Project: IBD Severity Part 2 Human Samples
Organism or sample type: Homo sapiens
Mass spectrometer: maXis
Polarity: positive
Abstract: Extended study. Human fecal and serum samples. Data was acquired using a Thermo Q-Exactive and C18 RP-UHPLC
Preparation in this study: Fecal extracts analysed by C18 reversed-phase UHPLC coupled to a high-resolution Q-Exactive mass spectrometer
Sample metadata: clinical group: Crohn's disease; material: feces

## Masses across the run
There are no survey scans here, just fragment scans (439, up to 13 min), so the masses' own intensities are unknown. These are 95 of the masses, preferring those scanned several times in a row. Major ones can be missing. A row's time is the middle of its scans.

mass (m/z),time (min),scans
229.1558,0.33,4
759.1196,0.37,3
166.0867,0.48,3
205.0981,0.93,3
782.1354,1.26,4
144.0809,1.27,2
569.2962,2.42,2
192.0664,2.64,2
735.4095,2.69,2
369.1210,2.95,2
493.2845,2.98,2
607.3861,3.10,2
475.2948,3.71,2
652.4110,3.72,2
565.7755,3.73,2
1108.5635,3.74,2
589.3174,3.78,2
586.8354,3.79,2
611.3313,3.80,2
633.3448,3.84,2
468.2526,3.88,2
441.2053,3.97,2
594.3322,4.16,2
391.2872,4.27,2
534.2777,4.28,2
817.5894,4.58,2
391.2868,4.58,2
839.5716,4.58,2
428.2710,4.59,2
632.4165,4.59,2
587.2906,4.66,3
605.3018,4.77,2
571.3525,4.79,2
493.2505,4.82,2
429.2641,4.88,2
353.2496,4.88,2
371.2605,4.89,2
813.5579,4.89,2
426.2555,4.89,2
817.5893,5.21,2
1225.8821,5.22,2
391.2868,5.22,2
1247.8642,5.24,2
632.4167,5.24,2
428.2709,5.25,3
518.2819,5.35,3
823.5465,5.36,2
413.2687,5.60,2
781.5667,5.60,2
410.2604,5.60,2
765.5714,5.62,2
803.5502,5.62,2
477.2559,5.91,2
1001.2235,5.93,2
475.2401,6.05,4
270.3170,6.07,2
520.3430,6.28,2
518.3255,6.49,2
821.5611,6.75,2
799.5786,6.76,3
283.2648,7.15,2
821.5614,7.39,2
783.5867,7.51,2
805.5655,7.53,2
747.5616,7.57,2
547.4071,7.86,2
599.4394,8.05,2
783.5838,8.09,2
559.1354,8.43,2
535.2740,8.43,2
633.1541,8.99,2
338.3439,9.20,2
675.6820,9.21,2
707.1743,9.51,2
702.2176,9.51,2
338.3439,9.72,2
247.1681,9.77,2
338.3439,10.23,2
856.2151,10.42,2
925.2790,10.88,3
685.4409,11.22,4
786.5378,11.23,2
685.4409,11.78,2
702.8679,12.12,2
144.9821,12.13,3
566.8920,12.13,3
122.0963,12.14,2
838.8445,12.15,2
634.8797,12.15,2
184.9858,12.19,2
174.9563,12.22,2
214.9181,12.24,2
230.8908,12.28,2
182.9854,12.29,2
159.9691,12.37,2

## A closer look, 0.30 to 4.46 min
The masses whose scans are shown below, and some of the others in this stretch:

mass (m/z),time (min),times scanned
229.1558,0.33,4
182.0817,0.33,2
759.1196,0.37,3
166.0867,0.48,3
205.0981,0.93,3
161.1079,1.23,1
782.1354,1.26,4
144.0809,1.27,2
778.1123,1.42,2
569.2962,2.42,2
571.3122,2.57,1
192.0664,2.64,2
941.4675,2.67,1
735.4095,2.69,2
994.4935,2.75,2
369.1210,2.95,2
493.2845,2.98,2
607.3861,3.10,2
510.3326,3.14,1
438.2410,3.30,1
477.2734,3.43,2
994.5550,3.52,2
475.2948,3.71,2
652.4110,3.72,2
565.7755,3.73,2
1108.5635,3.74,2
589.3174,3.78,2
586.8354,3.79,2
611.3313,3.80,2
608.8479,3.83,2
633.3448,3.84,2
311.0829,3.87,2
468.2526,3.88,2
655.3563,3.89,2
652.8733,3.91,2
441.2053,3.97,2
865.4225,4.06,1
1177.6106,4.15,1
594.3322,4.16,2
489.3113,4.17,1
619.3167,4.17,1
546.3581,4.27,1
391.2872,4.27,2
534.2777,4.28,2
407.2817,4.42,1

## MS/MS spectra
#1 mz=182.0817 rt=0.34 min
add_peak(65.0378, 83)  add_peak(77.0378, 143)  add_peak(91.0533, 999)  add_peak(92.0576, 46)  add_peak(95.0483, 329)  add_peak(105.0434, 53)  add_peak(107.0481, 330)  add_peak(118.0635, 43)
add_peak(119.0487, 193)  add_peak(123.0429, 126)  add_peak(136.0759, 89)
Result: Tyrosine, C9H11NO3, [M+H]+, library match (level 2). SMILES NC(Cc1ccc(O)cc1)C(=O)O.
Fragment ions: 65.0378 = C5H5+ loss of C4H7NO3; 77.0378 = C6H5+ phenyl; 91.0533 = C7H7+ benzyl/tropylium; 95.0483 = C6H7O+ (*c1ccc(O)cc1); 107.0481 = C7H7O+ hydroxybenzyl; 118.0635 = C8H8N+ loss of CH2O2 + H2O; 119.0487 = C8H7O+ loss of CH5NO2; 123.0429 = C7H7O2+ loss of C2H5NO; 136.0759 = C8H10NO+ tyrosine immonium

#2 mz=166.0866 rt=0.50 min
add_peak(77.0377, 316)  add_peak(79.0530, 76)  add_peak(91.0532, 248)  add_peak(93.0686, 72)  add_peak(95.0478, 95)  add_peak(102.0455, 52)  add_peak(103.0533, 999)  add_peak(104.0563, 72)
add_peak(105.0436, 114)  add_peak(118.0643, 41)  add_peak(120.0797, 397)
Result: C9H11NO2, seen as [M+H]+. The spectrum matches Phenylalanine, NC(Cc1ccccc1)C(=O)O (MSI level 2). Regioisomers cannot be ruled out by MS2. Class: Carboxylic acids and derivatives.
Fragment ions: 77.0377 = C6H5+ phenyl; 79.0530 = C6H7+ (*c1ccccc1); 91.0532 = C7H7+ benzyl/tropylium; 93.0686 = C7H9+ (*Cc1ccccc1); 103.0533 = C8H7+ loss of CH5NO2; 118.0643 = C8H8N+ loss of CH4O2; 120.0797 = C8H10N+ phenylalanine immonium

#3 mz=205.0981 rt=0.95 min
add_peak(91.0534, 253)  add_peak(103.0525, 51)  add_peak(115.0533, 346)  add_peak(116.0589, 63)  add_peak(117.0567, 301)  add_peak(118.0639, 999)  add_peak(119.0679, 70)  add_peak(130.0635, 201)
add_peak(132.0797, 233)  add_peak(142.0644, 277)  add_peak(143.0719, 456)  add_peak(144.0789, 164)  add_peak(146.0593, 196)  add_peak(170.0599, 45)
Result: Level 2: Tryptophan | C11H12N2O2 | [M+H]+ | NC(Cc1c[nH]c2ccccc12)C(=O)O No standard was run, so an isomer is possible.
Fragment ions: 91.0534 = C7H7+ loss of C4H6N2O2; 103.0525 = C8H7+ loss of C3H6N2O2; 115.0533 = C9H7+ loss of C2H6N2O2; 117.0567 = C8H7N+•; 118.0639 = C8H8N+ (*c1c[nH]c2ccccc12); 130.0635 = C9H8N+ indolylmethyl (quinolinium); 132.0797 = C9H10N+ (*Cc1c[nH]c2ccccc12); 142.0644 = C10H8N+ loss of CH5NO2; 143.0719 = C10H9N+•; 144.0789 = C10H10N+ loss of CH3NO2; 146.0593 = C9H8NO+ loss of C2H5NO; 170.0599 = C11H8NO+ loss of H2O + NH3

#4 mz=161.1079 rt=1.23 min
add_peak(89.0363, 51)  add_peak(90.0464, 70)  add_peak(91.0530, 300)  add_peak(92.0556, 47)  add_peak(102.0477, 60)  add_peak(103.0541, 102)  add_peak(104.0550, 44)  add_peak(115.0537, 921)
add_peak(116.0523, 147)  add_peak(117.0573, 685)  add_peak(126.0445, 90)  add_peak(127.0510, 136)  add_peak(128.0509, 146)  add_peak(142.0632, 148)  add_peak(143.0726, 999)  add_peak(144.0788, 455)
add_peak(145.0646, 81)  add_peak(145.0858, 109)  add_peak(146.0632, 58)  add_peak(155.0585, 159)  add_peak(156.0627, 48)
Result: Likely Tryptamine, NCCc1c[nH]c2ccccc12 (C10H12N2, [M+H]+). Class: Indoles and derivatives.
Fragment ions: 91.0530 = C7H7+ loss of C3H6N2; 103.0541 = C8H7+ loss of C2H6N2; 115.0537 = C9H7+ loss of CH6N2; 117.0573 = C8H7N+•; 143.0726 = C10H9N+•
Chance of each structure for C10H12N2 [M+H]+: Tryptamine, NCCc1c[nH]c2ccccc12, p=76%; not listed, p=24%

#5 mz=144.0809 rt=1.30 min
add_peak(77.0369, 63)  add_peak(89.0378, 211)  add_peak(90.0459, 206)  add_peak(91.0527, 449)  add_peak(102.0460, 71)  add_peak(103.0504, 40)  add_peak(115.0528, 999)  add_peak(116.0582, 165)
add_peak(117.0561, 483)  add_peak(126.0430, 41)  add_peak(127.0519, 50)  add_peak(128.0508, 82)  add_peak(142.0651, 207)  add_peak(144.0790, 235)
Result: Elutes with scan 4, and together they fit one molecule, C10H12N2, as [M+H]+ there and [M+H-NH3]+ here. That would make the ion C10H10N+.
Fragment ions: 77.0369 = C6H5+ loss of C4H5N; 89.0378 = C7H5+ loss of C3H5N; 90.0459 = C7H6+•; 91.0527 = C7H7+ loss of C3H3N; 115.0528 = C9H7+ loss of CH3N; 117.0561 = C8H7N+•; 144.0790 = precursor

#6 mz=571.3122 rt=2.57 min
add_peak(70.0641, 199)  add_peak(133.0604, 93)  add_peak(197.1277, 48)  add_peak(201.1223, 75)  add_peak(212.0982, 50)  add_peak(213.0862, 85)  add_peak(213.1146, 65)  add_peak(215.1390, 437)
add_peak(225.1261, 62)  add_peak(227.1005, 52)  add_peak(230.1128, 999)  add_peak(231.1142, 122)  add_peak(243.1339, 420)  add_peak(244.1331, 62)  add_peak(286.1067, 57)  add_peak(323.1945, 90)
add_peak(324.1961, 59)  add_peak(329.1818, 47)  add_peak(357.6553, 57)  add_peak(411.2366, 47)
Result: C25H43N6O9+; most likely C25H42N6O9 as [M+H]+. No structure assigned. Class: Polypeptides.
Fragment ions: 70.0641 = C4H8N+; 133.0604 = C4H9N2O3+; 197.1277 = C10H17N2O2+; 201.1223 = C9H17N2O3+; 215.1390 = C10H19N2O3+; 225.1261 = C16H17O+; 227.1005 = C10H15N2O4+; 230.1128 = C9H16N3O4+; 244.1331 = C15H18NO2+; 323.1945 = C17H27N2O4+
Chance of each structure for C25H42N6O9 [M+H]+: CCC(C)C(NC(=O)C(N)CCC(=O)O)C(=O)NC(C(=O)N1CCCC1C(=O)NC(CC(N)=O)C(=O)O)C(C)C, p=49%; not listed, p=51%

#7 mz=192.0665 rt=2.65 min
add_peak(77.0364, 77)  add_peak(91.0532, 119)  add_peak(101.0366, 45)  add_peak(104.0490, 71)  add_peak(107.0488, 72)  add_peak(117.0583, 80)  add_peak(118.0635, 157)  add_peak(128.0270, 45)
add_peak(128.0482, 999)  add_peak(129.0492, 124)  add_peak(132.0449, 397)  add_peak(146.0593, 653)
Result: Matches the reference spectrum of (2-oxo-2,3-dihydro-1H-indol-3-yl)acetic acid. Formula C10H9NO3, ion [M+H]+, structure O=C(O)CC1C(=O)Nc2ccccc21. Alternative with the same formula: 2-oxo-1,2,3,4-tetrahydroquinoline-4-carboxylic acid (O=C1CC(C(=O)O)c2ccccc2N1).
Fragment ions: 91.0532 = C7H7+ loss of C3H3NO3; 104.0490 = C7H6N+ loss of C3H4O3; 118.0635 = C8H8N+ loss of C2H2O3; 128.0482 = C9H6N+ loss of CH2O2 + H2O; 146.0593 = C9H8NO+ loss of CH2O2

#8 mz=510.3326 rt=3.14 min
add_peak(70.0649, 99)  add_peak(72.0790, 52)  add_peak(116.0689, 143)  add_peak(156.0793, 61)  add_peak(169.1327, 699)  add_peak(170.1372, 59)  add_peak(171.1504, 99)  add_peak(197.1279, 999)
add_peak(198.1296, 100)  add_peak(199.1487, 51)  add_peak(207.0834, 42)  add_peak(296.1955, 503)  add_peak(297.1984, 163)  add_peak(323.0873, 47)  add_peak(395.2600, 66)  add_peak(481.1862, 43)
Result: C25H44N5O6+; most likely C25H43N5O6 as [M+H]+. No structure assigned. Class: Polypeptides.
Fragment ions: 70.0649 = C4H8N+; 156.0793 = C11H10N+; 169.1327 = C9H17N2O+; 197.1279 = C10H17N2O2+; 296.1955 = C15H26N3O3+; 395.2600 = C20H35N4O4+ loss of C5H9NO2
Chance of each structure for C25H43N5O6 [M+H]+: CC(C)C(NC(=O)C1CCCN1)C(=O)NC(C(=O)NC(C(=O)N1CCCC1C(=O)O)C(C)C)C(C)C (in silico), p=16%; CC(C)C(N)C(=O)NC(C(=O)N1CCCC1C(=O)NC(C(=O)N1CCCC1C(=O)O)C(C)C)C(C)C, p=8%; CC(C)C(N)C(=O)NC(C(=O)NC(C(=O)N1CCCC1C(=O)N1CCCC1C(=O)O)C(C)C)C(C)C, p=7%; not listed, p=69%

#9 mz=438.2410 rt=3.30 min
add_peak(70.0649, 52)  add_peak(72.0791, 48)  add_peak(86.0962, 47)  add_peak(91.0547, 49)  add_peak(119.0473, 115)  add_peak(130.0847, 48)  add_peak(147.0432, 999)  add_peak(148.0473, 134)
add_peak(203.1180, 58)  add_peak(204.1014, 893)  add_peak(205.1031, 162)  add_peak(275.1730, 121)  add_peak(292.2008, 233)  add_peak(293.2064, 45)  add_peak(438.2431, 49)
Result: Tentative: Dicoumaroyl Spermidine (C25H31N3O4, [M+H]+), O=C(C=Cc1ccc(O)cc1)NCCCCNCCCNC(=O)C=Cc1ccc(O)cc1, or a close isomer.
Fragment ions: 147.0432 = C9H7O2+; 203.1180 = C12H15N2O+; 204.1014 = C12H14NO2+; 275.1730 = C16H23N2O2+ loss of C9H9NO2; 292.2008 = C16H26N3O2+ loss of C9H6O2

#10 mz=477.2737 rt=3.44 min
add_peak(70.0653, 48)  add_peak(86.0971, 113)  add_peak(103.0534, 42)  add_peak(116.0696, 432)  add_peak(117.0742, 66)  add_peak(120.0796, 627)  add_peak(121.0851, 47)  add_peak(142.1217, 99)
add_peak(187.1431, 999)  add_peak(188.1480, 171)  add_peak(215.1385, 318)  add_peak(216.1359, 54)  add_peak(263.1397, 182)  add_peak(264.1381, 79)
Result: C24H37N4O6+; most likely C24H36N4O6 as [M+H]+. No structure assigned. Class: Polypeptides.
Fragment ions: 70.0653 = C4H8N+; 103.0534 = C8H7+; 116.0696 = C5H10NO2+; 120.0796 = C8H10N+; 142.1217 = C8H16NO+; 187.1431 = C9H19N2O2+; 215.1385 = C10H19N2O3+; 216.1359 = C14H18NO+
Chance of each structure for C24H36N4O6 [M+H]+: CCC(C)C(NC(=O)C(N)C(C)O)C(=O)NC(Cc1ccccc1)C(=O)N1CCCC1C(=O)O (in silico), p=13%; CC(C)CC(NC(=O)C(N)C(C)O)C(=O)NC(Cc1ccccc1)C(=O)N1CCCC1C(=O)O (in silico), p=8%; not listed, p=79%

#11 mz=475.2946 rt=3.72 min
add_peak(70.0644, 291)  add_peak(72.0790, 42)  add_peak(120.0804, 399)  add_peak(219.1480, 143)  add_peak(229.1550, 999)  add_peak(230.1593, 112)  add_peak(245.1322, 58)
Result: C25H39N4O5+; most likely C25H38N4O5 as [M+H]+. No structure assigned.
Fragment ions: 70.0644 = C4H8N+; 120.0804 = C8H10N+; 219.1480 = C13H19N2O+; 229.1550 = C14H19N3+•; 245.1322 = C19H17+
Chance of each structure for C25H38N4O5 [M+H]+: CCC(C)C(NC(=O)C1CCCN1C(=O)C(Cc1ccccc1)NC(=O)C(N)C(C)C)C(=O)O (in silico), p=12%; CC(C)CC(NC(=O)C1CCCN1C(=O)C(Cc1ccccc1)NC(=O)C(N)C(C)C)C(=O)O (in silico), p=5%; not listed, p=83%

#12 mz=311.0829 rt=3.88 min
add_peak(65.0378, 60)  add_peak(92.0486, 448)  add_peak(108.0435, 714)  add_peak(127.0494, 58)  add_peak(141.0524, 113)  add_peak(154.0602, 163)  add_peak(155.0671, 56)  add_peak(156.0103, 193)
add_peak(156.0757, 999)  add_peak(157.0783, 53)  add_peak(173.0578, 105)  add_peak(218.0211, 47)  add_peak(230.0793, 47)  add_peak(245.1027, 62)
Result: Level 2: Sulfadimethoxine | C12H14N4O4S | [M+H]+ | COc1cc(NS(=O)(=O)c2ccc(N)cc2)nc(OC)n1 Stereochemistry is not determined.
Fragment ions: 65.0378 = C5H5+; 92.0486 = C6H6N+ (*c1ccc(N)cc1); 108.0435 = C6H6NO+; 127.0494 = C5H7N2O2+ loss of C7H8N2O2S; 141.0524 = C5H7N3O2+•; 154.0602 = C6H8N3O2+ (*Nc1cc(OC)nc(OC)n1); 156.0103 = C6H6NO2S+ (*S(=O)(=O)c1ccc(N)cc1); 156.0757 = C6H10N3O2+ (*Nc1cc(OC)nc(OC)n1); 218.0211 = C6H8N3O4S+ (*S(=O)(=O)Nc1cc(OC)nc(OC)n1); 245.1027 = C12H13N4O2+ loss of H2O2S

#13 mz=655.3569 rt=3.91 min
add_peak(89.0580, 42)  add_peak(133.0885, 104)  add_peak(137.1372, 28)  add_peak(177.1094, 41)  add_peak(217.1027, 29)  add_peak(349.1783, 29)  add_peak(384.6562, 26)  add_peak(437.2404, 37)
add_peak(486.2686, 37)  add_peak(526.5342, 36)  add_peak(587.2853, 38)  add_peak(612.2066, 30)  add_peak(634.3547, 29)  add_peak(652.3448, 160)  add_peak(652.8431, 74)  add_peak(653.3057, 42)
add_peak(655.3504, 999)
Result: Mass differences fit C5H8 to 587.2853. By mass alone: 89.0580 C4H9O2+. Possible markers: 89.0580 (polyethylene glycol unit).

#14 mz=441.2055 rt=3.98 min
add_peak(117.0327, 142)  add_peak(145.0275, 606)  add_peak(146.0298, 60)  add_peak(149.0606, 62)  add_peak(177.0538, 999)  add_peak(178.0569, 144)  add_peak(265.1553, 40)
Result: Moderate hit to Diferuloyl putrescine, COc1cc(C=CC(=O)NCCCCNC(=O)C=Cc2ccc(O)c(OC)c2)ccc1O; C24H28N2O6 as [M+H]+. The formula is firmer than the structure.
Fragment ions: 117.0327 = C8H5O+; 145.0275 = C9H5O2+; 177.0538 = C10H9O3+; 265.1553 = C19H21O+ loss of C5H8N2O5

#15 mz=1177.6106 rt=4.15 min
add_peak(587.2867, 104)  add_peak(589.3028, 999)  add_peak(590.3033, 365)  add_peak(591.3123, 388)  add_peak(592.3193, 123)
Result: Composition C66H81N8O12+; not identified further. This ion alone may not settle the call. Much of the strong signal is not assigned to this ion.

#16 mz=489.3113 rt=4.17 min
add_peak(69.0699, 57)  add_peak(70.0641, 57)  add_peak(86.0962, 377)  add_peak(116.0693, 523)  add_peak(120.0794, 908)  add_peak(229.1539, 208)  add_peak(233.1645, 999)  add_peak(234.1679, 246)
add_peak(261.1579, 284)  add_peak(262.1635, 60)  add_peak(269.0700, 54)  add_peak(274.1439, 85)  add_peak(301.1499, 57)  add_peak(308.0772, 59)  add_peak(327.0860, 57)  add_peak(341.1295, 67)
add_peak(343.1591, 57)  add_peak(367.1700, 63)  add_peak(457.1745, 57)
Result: C26H41N4O5+; most likely C26H40N4O5 as [M+H]+. No structure assigned. Class: Polypeptides.
Fragment ions: 69.0699 = C5H9+; 70.0641 = C4H8N+; 86.0962 = C5H12N+; 116.0693 = C5H10NO2+; 120.0794 = C8H10N+; 229.1539 = C11H21N2O3+; 233.1645 = C14H21N2O+; 261.1579 = C15H21N2O2+; 274.1439 = C16H20NO3+; 301.1499 = C12H21N4O5+ loss of C14H20
Chance of each structure for C26H40N4O5 [M+H]+: CCC(C)C(N)C(=O)NC(Cc1ccccc1)C(=O)NC(C(=O)N1CCCC1C(=O)O)C(C)CC (in silico), p=9%; CCC(C)C(N)C(=O)NC(Cc1ccccc1)C(=O)NC(CC(C)C)C(=O)N1CCCC1C(=O)O (in silico), p=3%; CCC(C)C(NC(=O)C(Cc1ccccc1)NC(=O)C(N)CC(C)C)C(=O)N1CCCC1C(=O)O (in silico), p=3%; not listed, p=85%

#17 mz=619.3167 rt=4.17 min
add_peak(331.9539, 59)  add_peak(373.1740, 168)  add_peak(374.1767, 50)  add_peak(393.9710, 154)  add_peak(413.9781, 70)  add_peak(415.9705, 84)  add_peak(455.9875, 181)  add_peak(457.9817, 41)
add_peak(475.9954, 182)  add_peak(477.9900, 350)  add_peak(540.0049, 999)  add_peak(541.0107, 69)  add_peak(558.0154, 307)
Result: Composition C34H43N4O7+; not identified further. This scan alone may not settle the call. Much of the strong signal is not assigned to this ion.

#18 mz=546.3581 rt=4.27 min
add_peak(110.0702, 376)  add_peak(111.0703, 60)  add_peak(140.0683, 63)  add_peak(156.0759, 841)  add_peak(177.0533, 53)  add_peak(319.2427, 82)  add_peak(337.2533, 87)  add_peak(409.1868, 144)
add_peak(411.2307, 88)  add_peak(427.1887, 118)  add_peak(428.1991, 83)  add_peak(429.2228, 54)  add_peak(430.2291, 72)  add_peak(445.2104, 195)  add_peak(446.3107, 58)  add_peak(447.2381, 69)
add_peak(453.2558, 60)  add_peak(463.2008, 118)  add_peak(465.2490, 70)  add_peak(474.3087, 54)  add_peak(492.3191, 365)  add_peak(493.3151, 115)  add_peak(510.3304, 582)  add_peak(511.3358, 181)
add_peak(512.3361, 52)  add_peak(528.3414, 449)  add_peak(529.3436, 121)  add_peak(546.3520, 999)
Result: Formula C30H47N3O6, ion [M+H]+. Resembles His-CA (CC(CCC(=O)NC(Cc1c[nH]cn1)C(=O)O)C1CCC2C3C(O)CC4CC(O)CCC4(C)C3CC(O)C12C) but not peak for peak; possibly an isomer. The isomer His-bMCA (CC(CCC(=O)NC(Cc1c[nH]cn1)C(=O)O)C1CCC2C3C(O)C(O)C4CC(O)CCC4(C)C3CCC12C) fits about as well.
Fragment ions: 110.0702 = C5H8N3+; 156.0759 = C6H10N3O2+; 474.3087 = C30H40N3O2+; 492.3191 = C30H42N3O3+ loss of 3 H2O; 510.3304 = C30H44N3O4+ loss of 2 H2O; 528.3414 = C30H46N3O5+ loss of H2O; 546.3520 = precursor

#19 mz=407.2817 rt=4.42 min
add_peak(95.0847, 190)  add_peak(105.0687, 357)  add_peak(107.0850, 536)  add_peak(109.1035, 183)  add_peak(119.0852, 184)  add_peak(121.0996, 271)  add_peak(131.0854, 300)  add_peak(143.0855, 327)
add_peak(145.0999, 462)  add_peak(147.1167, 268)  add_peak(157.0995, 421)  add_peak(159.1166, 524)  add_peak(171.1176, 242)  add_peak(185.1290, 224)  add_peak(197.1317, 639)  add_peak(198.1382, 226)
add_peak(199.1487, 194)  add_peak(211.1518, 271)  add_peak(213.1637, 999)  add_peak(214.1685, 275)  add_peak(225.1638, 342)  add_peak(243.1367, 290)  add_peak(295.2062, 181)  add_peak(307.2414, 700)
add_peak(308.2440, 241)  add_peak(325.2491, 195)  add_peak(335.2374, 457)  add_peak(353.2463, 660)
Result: Level 3: C24H38O5 | [M+H]+ | 3-alpha-7-beta-12-keto or isomer | OC1CCC2(C)C(C1)CC(O)C1C2CC(=O)C2(C)C(C(C)CCC(=O)O)CCC12. Compound class: Steroids and steroid derivatives.
Fragment ions: 105.0687 = C8H9+; 107.0850 = C8H11+; 119.0852 = C9H11+; 121.0996 = C9H13+; 131.0854 = C10H11+; 143.0855 = C11H11+; 145.0999 = C11H13+; 147.1167 = C11H15+; 157.0995 = C12H13+; 159.1166 = C12H15+; 197.1317 = C15H17+; 213.1637 = C16H21+ loss of C8H18O5; 307.2414 = C23H31+; 325.2491 = C23H33O+; 353.2463 = C24H33O2+ loss of 3 H2O

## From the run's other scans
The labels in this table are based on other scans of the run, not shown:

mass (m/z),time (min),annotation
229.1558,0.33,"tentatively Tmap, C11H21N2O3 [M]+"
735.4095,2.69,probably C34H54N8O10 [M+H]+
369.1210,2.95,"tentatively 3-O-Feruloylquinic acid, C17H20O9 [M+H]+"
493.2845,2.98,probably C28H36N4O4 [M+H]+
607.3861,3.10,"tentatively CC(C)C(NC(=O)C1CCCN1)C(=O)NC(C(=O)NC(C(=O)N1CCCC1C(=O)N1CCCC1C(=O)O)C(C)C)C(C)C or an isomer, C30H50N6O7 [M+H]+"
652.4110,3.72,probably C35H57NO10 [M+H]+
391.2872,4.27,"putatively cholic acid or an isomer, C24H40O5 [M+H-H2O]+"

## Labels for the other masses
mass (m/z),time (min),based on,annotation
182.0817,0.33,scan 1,"putatively Tyrosine, C9H11NO3 [M+H]+"
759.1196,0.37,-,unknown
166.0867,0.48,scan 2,"putatively Phenylalanine, C9H11NO2 [M+H]+"
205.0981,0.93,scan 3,"putatively Tryptophan, C11H12N2O2 [M+H]+"
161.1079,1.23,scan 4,"likely Tryptamine, C10H12N2 [M+H]+"
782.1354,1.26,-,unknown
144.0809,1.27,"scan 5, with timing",probably [M+H-NH3]+ of the molecule that gives 161.1079 (likely Tryptamine)
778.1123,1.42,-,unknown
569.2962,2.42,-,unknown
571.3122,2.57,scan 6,probably C25H42N6O9 [M+H]+
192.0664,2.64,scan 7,"putatively (2-oxo-2,3-dihydro-1H-indol-3-yl)acetic acid or an isomer, C10H9NO3 [M+H]+"
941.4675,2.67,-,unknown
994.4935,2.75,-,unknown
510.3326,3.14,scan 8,probably C25H43N5O6 [M+H]+
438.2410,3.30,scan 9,"tentatively Dicoumaroyl Spermidine or an isomer, C25H31N3O4 [M+H]+"
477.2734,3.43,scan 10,probably C24H36N4O6 [M+H]+
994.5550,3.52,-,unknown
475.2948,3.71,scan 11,probably C25H38N4O5 [M+H]+
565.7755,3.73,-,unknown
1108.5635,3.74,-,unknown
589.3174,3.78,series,"likely an ethoxylated polymer, in a series 44.026 Da apart in neutral mass"
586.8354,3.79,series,"likely an ethoxylated polymer, in a series 44.026 Da apart in neutral mass"
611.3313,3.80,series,"likely an ethoxylated polymer, in a series 44.026 Da apart in neutral mass"
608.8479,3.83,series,"likely an ethoxylated polymer, in a series 44.026 Da apart in neutral mass"
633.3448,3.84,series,"likely an ethoxylated polymer, in a series 44.026 Da apart in neutral mass"
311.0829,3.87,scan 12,"putatively Sulfadimethoxine, C12H14N4O4S [M+H]+, often an added standard"
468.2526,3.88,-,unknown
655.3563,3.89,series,"likely an ethoxylated polymer, in a series 44.026 Da apart in neutral mass"
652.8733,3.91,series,"likely an ethoxylated polymer, in a series 44.026 Da apart in neutral mass"
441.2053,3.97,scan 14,"tentatively Diferuloyl putrescine or an isomer, C24H28N2O6 [M+H]+"
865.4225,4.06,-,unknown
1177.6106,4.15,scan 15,probably C66H81N8O12+ (the spectrum may be mixed)
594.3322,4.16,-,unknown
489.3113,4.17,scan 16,probably C26H40N4O5 [M+H]+
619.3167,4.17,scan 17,probably C34H43N4O7+ (the spectrum may be mixed)
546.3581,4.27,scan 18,"tentatively His-CA or an isomer, C30H47N3O6 [M+H]+"
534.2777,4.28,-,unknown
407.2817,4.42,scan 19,"tentatively 3-alpha-7-beta-12-keto or an isomer, C24H38O5 [M+H]+"

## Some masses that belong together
- At 1.23 min, 2 masses probably come from one molecule, likely Tryptamine (C10H12N2): 161.1079 [M+H]+ and 144.0809 [M+H-NH3]+.